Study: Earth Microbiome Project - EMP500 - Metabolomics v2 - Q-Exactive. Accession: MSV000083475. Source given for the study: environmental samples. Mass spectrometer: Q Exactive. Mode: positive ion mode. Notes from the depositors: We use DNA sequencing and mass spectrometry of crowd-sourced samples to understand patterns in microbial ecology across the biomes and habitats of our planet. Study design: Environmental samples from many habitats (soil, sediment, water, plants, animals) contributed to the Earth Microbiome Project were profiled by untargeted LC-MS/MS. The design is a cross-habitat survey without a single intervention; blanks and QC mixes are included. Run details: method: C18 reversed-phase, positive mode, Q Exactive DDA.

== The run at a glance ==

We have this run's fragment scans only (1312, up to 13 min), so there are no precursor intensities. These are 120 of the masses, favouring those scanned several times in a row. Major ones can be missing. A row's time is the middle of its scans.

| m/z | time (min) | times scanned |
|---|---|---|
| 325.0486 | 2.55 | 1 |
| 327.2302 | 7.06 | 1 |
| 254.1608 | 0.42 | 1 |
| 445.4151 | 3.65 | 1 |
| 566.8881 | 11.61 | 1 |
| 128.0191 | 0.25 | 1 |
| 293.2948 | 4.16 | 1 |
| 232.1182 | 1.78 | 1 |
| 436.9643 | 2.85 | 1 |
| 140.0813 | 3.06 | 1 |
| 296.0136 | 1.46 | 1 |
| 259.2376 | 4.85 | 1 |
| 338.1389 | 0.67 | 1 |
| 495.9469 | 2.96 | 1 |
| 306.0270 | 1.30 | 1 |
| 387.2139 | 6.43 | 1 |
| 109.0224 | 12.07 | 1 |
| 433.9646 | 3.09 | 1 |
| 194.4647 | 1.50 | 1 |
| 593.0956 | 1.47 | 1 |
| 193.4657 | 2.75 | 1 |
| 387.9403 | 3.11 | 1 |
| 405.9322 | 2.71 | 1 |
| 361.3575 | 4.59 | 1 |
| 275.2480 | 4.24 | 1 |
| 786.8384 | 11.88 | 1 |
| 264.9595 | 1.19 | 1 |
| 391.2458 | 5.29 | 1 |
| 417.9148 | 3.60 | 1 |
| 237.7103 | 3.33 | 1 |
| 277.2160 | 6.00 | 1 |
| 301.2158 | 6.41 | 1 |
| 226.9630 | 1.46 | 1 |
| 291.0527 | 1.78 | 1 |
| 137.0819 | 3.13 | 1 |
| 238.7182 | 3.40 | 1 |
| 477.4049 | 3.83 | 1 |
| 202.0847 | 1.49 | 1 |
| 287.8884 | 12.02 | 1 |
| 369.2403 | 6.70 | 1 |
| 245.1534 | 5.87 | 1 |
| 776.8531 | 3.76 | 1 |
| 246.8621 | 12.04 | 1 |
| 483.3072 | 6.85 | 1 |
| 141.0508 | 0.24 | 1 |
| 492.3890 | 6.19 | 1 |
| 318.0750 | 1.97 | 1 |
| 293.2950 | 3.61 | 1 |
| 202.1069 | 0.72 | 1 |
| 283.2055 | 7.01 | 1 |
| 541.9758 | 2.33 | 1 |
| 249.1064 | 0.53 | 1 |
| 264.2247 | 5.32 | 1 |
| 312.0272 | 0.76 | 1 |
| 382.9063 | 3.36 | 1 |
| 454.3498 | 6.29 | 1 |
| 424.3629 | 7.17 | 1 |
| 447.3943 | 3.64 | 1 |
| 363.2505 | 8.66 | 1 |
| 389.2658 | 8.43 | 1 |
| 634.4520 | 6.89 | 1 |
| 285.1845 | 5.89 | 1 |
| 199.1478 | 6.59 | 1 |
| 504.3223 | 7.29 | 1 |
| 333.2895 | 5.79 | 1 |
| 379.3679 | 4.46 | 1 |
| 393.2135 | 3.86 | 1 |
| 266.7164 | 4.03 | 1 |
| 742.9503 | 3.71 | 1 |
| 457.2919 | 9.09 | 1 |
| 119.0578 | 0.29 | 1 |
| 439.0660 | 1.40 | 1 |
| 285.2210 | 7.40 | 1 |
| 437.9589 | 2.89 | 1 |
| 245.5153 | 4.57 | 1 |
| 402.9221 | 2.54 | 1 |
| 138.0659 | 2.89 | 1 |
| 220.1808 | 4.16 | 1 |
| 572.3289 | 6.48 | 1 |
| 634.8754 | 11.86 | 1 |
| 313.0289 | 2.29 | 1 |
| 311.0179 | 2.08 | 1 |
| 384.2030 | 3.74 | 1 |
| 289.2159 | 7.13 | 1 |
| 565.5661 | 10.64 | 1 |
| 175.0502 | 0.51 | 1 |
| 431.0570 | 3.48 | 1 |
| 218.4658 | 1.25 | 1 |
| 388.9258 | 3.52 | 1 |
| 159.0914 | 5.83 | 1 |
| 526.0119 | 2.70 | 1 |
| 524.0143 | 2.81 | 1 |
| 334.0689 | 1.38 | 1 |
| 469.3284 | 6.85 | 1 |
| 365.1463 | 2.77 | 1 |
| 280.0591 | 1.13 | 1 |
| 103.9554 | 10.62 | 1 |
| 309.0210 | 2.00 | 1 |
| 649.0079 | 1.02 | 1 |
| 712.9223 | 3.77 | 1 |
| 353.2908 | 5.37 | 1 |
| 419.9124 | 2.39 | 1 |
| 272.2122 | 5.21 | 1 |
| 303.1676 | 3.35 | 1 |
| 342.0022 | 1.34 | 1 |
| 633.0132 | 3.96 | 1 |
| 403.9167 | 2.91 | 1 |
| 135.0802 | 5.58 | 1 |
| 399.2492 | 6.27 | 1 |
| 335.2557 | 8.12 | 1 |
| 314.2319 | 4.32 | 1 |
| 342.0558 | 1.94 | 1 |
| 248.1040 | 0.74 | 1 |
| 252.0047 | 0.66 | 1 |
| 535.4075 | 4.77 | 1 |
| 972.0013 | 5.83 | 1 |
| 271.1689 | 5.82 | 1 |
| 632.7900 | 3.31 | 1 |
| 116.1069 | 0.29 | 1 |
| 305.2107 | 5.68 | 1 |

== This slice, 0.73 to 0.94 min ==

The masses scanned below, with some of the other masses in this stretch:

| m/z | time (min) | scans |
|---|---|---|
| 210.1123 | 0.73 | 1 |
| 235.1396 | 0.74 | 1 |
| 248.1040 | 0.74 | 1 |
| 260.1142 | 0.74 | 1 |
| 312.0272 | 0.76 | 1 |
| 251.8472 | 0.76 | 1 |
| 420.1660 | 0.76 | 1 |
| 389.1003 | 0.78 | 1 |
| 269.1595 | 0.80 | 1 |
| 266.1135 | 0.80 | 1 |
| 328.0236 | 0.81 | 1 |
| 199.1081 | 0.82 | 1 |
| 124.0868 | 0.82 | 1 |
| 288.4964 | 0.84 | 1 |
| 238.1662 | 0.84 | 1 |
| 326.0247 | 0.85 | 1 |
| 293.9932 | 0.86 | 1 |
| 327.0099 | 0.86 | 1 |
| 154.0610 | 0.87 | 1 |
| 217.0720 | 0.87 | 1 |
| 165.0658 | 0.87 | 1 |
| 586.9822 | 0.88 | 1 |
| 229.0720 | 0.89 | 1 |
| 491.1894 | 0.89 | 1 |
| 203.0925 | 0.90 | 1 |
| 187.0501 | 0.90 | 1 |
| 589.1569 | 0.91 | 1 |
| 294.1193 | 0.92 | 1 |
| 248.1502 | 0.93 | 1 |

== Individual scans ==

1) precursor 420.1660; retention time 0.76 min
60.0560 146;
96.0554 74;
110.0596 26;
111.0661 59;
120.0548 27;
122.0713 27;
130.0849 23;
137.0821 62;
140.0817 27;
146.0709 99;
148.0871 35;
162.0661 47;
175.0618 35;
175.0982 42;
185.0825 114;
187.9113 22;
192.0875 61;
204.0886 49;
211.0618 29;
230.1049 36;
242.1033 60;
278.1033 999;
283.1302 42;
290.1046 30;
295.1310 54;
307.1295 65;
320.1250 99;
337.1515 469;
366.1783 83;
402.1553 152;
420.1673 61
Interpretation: Tentative composition C17H23ClN9O2+.
Ranked candidates for C17H22ClN9O2 [M+H]+:
  Palau'amine, NCC1C2CN3C(=O)c4cccn4C4N=C(N)NC43C2C2(N=C(N)NC2O)C1Cl 0.08
  styloguanidine, N=C1NC(O)C2(N1)C(Cl)C(CN)C1CN3C(=O)c4[nH]ccc4C4NC(=N)NC43C12 0.03
  none of these 0.89
Peak formulas, by exact mass:
  96.0554: C4H6N3+
  111.0661: C4H7N4+
  137.0821: C6H9N4+
  146.0709: C8H8N3+
  162.0661: C8H8N3O+
  175.0982: C9H11N4+
  185.0825: C10H9N4+
  192.0875: C8H10N5O+
  242.1033: C12H12N5O+ loss of C5H11ClN4O
  278.1033: C15H12N5O+
  283.1302: C14H15N6O+ loss of C3H8ClN3O
  295.1310: C14H20ClN4O+ loss of C3H3N5O
  307.1295: C16H15N6O+
  337.1515: C16H17N8O+
  366.1783: C17H20N9O+
  402.1553: C17H21ClN9O+ loss of H2O
  420.1673: C17H23ClN9O2+ precursor

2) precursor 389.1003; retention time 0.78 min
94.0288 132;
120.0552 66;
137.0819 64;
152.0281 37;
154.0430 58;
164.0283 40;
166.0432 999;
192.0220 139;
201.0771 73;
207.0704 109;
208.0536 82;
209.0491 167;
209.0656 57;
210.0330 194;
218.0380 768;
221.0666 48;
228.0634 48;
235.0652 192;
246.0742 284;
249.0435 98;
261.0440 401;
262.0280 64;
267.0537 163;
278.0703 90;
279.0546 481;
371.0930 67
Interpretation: Low-mass fragments fit 137.0819 C6H9N4+, 120.0552 C6H6N3+, 94.0288 C5H4NO+. Formula: undetermined. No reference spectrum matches.

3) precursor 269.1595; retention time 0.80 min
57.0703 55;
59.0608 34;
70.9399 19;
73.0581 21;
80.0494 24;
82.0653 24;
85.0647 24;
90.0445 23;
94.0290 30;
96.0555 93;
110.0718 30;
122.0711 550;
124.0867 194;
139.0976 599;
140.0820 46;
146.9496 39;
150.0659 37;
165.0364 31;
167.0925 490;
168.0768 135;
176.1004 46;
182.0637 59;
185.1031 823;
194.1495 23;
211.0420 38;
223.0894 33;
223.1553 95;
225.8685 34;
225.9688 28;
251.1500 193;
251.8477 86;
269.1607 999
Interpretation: Likely formula C12H20N4O3 ([M+H]+, ion C12H21N4O3+).
Peak formulas, by exact mass:
  57.0703: C4H9+
  59.0608: C2H7N2+
  96.0555: C4H6N3+ loss of C8H15NO3
  122.0711: C6H8N3+ loss of C6H13NO3
  124.0867: C6H10N3+ loss of C6H11NO3
  139.0976: C6H11N4+ loss of C6H10O3
  140.0820: C6H10N3O+ loss of C6H11NO2
  150.0659: C7H8N3O+ loss of C5H13NO2
  167.0925: C7H11N4O+ loss of C5H10O2
  168.0768: C7H10N3O2+ loss of C5H11NO
  185.1031: C7H13N4O2+ loss of C5H8O
  223.1553: C11H19N4O+ loss of CH2O2
  251.1500: C12H19N4O2+ loss of H2O
  269.1607: C12H21N4O3+ precursor

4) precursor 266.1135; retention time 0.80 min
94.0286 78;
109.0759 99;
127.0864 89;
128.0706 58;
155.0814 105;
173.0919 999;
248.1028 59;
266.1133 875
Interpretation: Likely formula C12H15N3O4 ([M+H]+, ion C12H16N3O4+). Class: Carboxylic acids and derivatives.
Ranked candidates for C12H15N3O4 [M+H]+:
  CC1(COC(=O)c2ccc[nH]2)CC(C(=O)O)N=CN1 (in silico) 0.13
  none of these 0.87
Peak formulas, by exact mass:
  94.0286: C5H4NO+ loss of C7H12N2O3
  109.0759: C6H9N2+ loss of C6H7NO4
  127.0864: C6H11N2O+ loss of C6H5NO3
  128.0706: C6H10NO2+ loss of C6H6N2O2
  155.0814: C7H11N2O2+ loss of C5H5NO2
  173.0919: C7H13N2O3+ loss of C5H3NO
  248.1028: C12H14N3O3+ loss of H2O
  266.1133: C12H16N3O4+ precursor

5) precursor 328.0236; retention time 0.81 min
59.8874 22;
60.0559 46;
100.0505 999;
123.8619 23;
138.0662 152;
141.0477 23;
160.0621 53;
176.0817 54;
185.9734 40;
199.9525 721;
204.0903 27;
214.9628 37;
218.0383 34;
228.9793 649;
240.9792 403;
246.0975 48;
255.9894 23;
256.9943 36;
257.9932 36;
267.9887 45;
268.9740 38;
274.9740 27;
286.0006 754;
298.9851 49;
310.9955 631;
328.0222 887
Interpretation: Tentative formulas, best first: C11H10N3O7S+ 0.86. If right, neutral C11H9N3O7S, [M+H]+. If C11H10N3O7S+: fragments: 310.9955 C11H7N2O7S+, 286.0006 C10H8NO7S+, 240.9792 C9H5O6S+, 228.9793 C8H5O6S+, 176.0817 C9H10N3O+, 100.0505 C3H6N3O+. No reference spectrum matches.

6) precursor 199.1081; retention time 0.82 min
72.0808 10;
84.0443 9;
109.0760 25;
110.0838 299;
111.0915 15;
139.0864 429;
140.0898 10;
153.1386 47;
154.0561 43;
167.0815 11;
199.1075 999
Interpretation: The ion is C9H15N2O3+.
Peak formulas, by exact mass:
  109.0760: C6H9N2+ loss of C3H6O3
  139.0864: C7H11N2O+ loss of C2H4O2
  199.1075: C9H15N2O3+ precursor

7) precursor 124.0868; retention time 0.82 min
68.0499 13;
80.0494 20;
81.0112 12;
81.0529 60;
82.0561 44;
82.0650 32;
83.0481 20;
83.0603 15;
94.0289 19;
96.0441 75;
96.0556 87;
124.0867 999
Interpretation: Likely formula C6H9N3 ([M+H]+, ion C6H10N3+).

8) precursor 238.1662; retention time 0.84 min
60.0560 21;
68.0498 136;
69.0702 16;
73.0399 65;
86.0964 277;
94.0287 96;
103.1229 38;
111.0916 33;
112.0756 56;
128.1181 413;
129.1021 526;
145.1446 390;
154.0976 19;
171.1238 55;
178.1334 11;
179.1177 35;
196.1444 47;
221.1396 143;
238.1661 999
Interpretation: Likely formula C11H19N5O ([M+H]+, ion C11H20N5O+).
Ranked candidates for C11H19N5O [M+H]+:
  N=C(N)NCCCCCNC(=O)c1ccc[nH]1 (in silico) 0.20
  none of these 0.80
Peak formulas, by exact mass:
  68.0498: C4H6N+ loss of C7H14N4O
  73.0399: C2H5N2O+ loss of C9H15N3
  86.0964: C5H12N+ loss of C6H8N4O
  94.0287: C5H4NO+ loss of C6H16N4
  103.1229: C5H15N2+ loss of C6H5N3O
  111.0916: C6H11N2+ loss of C5H9N3O
  112.0756: C6H10NO+ loss of C5H10N4
  128.1181: C6H14N3+ loss of C5H6N2O
  129.1021: C6H13N2O+ loss of C5H7N3
  145.1446: C6H17N4+ loss of C5H3NO
  171.1238: C7H15N4O+ loss of C4H5N
  179.1177: C10H15N2O+ loss of CH5N3
  196.1444: C10H18N3O+ loss of CH2N2
  238.1661: C11H20N5O+ precursor

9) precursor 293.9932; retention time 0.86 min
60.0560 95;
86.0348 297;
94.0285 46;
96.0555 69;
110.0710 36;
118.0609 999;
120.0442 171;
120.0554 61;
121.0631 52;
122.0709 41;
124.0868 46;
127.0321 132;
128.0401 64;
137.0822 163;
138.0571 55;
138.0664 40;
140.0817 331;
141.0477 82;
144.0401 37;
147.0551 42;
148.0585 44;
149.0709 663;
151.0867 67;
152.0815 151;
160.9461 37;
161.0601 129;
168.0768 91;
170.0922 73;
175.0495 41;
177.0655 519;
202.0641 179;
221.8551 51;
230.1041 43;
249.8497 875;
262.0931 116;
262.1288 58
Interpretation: Formula: undetermined. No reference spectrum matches.

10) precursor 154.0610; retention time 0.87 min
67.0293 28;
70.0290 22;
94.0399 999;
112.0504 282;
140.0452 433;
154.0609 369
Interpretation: Likely formula C6H7N3O2 ([M+H]+, ion C6H8N3O2+).
Ranked candidates for C6H7N3O2 [M+H]+:
  methyl 2-aminopyrimidine-4-carboxylate, COC(=O)c1ccnc(N)n1 0.35
  Methyl 3-aminopyrazine-2-carboxylic acid, COC(=O)c1nccnc1N 0.13
  none of these 0.52
Peak formulas, by exact mass:
  94.0399: C4H4N3+ loss of C2H4O2
  112.0504: C4H6N3O+ loss of C2H2O
  140.0452: C5H6N3O2+ loss of CH2
  154.0609: C6H8N3O2+ precursor

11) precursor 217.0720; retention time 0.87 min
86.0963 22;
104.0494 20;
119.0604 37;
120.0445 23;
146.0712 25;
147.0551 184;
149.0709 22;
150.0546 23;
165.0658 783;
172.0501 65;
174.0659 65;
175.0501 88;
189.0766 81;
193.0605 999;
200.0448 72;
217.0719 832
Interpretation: Tentative composition C10H9N4O2+.

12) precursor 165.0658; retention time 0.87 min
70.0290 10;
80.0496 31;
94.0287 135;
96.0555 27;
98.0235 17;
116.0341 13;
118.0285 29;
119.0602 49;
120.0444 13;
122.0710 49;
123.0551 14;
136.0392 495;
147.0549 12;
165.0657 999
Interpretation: The ion is C8H9N2O2+.
Peak formulas, by exact mass:
  80.0496: C5H6N+ loss of C3H3NO2
  94.0287: C5H4NO+ loss of C3H5NO
  118.0285: C7H4NO+ loss of CH5NO
  119.0602: C7H7N2+ loss of CH2O2
  136.0392: C7H6NO2+ loss of CH3N
  165.0657: C8H9N2O2+ precursor

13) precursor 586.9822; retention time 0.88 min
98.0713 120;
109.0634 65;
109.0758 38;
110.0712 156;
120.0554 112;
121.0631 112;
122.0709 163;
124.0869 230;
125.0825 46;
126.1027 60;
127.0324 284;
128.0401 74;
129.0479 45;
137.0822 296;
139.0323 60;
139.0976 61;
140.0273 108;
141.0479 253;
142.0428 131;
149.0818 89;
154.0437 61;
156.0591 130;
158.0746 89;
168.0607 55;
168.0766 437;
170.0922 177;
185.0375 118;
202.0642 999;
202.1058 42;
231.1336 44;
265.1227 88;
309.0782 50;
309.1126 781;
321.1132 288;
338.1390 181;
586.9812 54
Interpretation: Low-mass fragments fit 170.0922 C7H12N3O2+, 168.0766 C7H10N3O2+, 149.0818 C7H9N4+, 139.0976 C6H11N4+, 137.0822 C6H9N4+, 126.1027 C6H12N3+, 124.0869 C6H10N3+, 122.0709 C6H8N3+, 120.0554 C6H6N3+, 110.0712 C5H8N3+, 98.0713 C4H8N3+. Formula: undetermined. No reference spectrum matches.

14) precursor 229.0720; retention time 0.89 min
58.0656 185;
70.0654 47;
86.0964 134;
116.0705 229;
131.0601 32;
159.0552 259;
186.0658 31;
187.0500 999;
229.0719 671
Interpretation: Likely formula C11H8N4O2 ([M+H]+, ion C11H9N4O2+).
Peak formulas, by exact mass:
  159.0552: C9H7N2O+ loss of C2H2N2O
  187.0500: C10H7N2O2+ loss of CH2N2
  229.0719: C11H9N4O2+ precursor

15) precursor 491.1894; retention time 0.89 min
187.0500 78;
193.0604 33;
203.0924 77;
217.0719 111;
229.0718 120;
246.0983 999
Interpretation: The ion is C22H23N10O4+.
Peak formulas, by exact mass:
  187.0500: C10H7N2O2+
  203.0924: C10H11N4O+
  217.0719: C10H9N4O2+
  229.0718: C11H9N4O2+
  246.0983: C11H12N5O2+

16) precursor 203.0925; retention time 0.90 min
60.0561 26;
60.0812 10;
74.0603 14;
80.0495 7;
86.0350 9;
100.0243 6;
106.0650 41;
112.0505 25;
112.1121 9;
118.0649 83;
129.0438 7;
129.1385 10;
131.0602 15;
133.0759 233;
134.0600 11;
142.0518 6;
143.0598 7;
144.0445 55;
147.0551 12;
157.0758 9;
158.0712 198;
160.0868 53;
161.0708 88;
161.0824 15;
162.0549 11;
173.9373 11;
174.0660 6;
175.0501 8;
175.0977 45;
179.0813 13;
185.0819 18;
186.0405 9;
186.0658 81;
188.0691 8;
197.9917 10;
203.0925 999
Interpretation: The ion is C10H11N4O+.
Peak formulas, by exact mass:
  106.0650: C7H8N+ loss of C3H3N3O
  112.0505: C4H6N3O+ loss of C6H5N
  118.0649: C8H8N+ loss of C2H3N3O
  131.0602: C8H7N2+ loss of C2H4N2O
  133.0759: C8H9N2+ loss of C2H2N2O
  134.0600: C8H8NO+ loss of C2H3N3
  144.0445: C9H6NO+ loss of CH5N3
  147.0551: C8H7N2O+ loss of C2H4N2
  158.0712: C9H8N3+ loss of CH3NO
  160.0868: C9H10N3+ loss of HNCO
  161.0708: C9H9N2O+ loss of CH2N2
  161.0824: C8H9N4+ loss of C2H2O
  175.0977: C9H11N4+ loss of CO
  185.0819: C10H9N4+ loss of H2O
  186.0658: C10H8N3O+ loss of NH3
  203.0925: C10H11N4O+ precursor

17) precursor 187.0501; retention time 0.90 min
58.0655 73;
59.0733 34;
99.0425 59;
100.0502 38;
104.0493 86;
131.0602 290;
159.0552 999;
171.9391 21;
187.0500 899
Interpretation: The ion is C10H7N2O2+.
Peak formulas, by exact mass:
  104.0493: C7H6N+ loss of C3HNO2
  131.0602: C8H7N2+ loss of C2O2
  159.0552: C9H7N2O+ loss of CO
  187.0500: C10H7N2O2+ precursor

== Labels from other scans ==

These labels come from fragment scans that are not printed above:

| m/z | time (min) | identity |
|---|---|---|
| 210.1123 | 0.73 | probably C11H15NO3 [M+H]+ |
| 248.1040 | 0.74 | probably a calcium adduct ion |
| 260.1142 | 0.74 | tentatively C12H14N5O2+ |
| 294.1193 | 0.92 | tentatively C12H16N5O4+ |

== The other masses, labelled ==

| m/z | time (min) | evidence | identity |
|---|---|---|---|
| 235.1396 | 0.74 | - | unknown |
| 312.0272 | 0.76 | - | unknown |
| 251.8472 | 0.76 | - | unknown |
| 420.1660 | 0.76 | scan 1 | tentatively C17H23ClN9O2+ |
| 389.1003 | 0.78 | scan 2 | unknown |
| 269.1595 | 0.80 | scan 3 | probably C12H20N4O3 [M+H]+ |
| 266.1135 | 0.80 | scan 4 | probably C12H15N3O4 [M+H]+ |
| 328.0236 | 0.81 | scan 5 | unknown |
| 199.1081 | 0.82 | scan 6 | C9H15N2O3+ |
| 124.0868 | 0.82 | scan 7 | probably C6H9N3 [M+H]+ |
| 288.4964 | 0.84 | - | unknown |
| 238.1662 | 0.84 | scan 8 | probably C11H19N5O [M+H]+ |
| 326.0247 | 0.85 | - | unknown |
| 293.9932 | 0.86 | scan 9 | unknown |
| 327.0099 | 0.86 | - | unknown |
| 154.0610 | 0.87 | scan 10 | probably C6H7N3O2 [M+H]+ |
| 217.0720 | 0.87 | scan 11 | tentatively C10H9N4O2+ |
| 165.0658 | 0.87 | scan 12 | C8H9N2O2+ |
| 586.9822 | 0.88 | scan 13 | unknown |
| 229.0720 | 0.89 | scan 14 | probably C11H8N4O2 [M+H]+ |
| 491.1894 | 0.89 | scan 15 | C22H23N10O4+ |
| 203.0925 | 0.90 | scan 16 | C10H11N4O+ |
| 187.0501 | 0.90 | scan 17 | C10H7N2O2+ |
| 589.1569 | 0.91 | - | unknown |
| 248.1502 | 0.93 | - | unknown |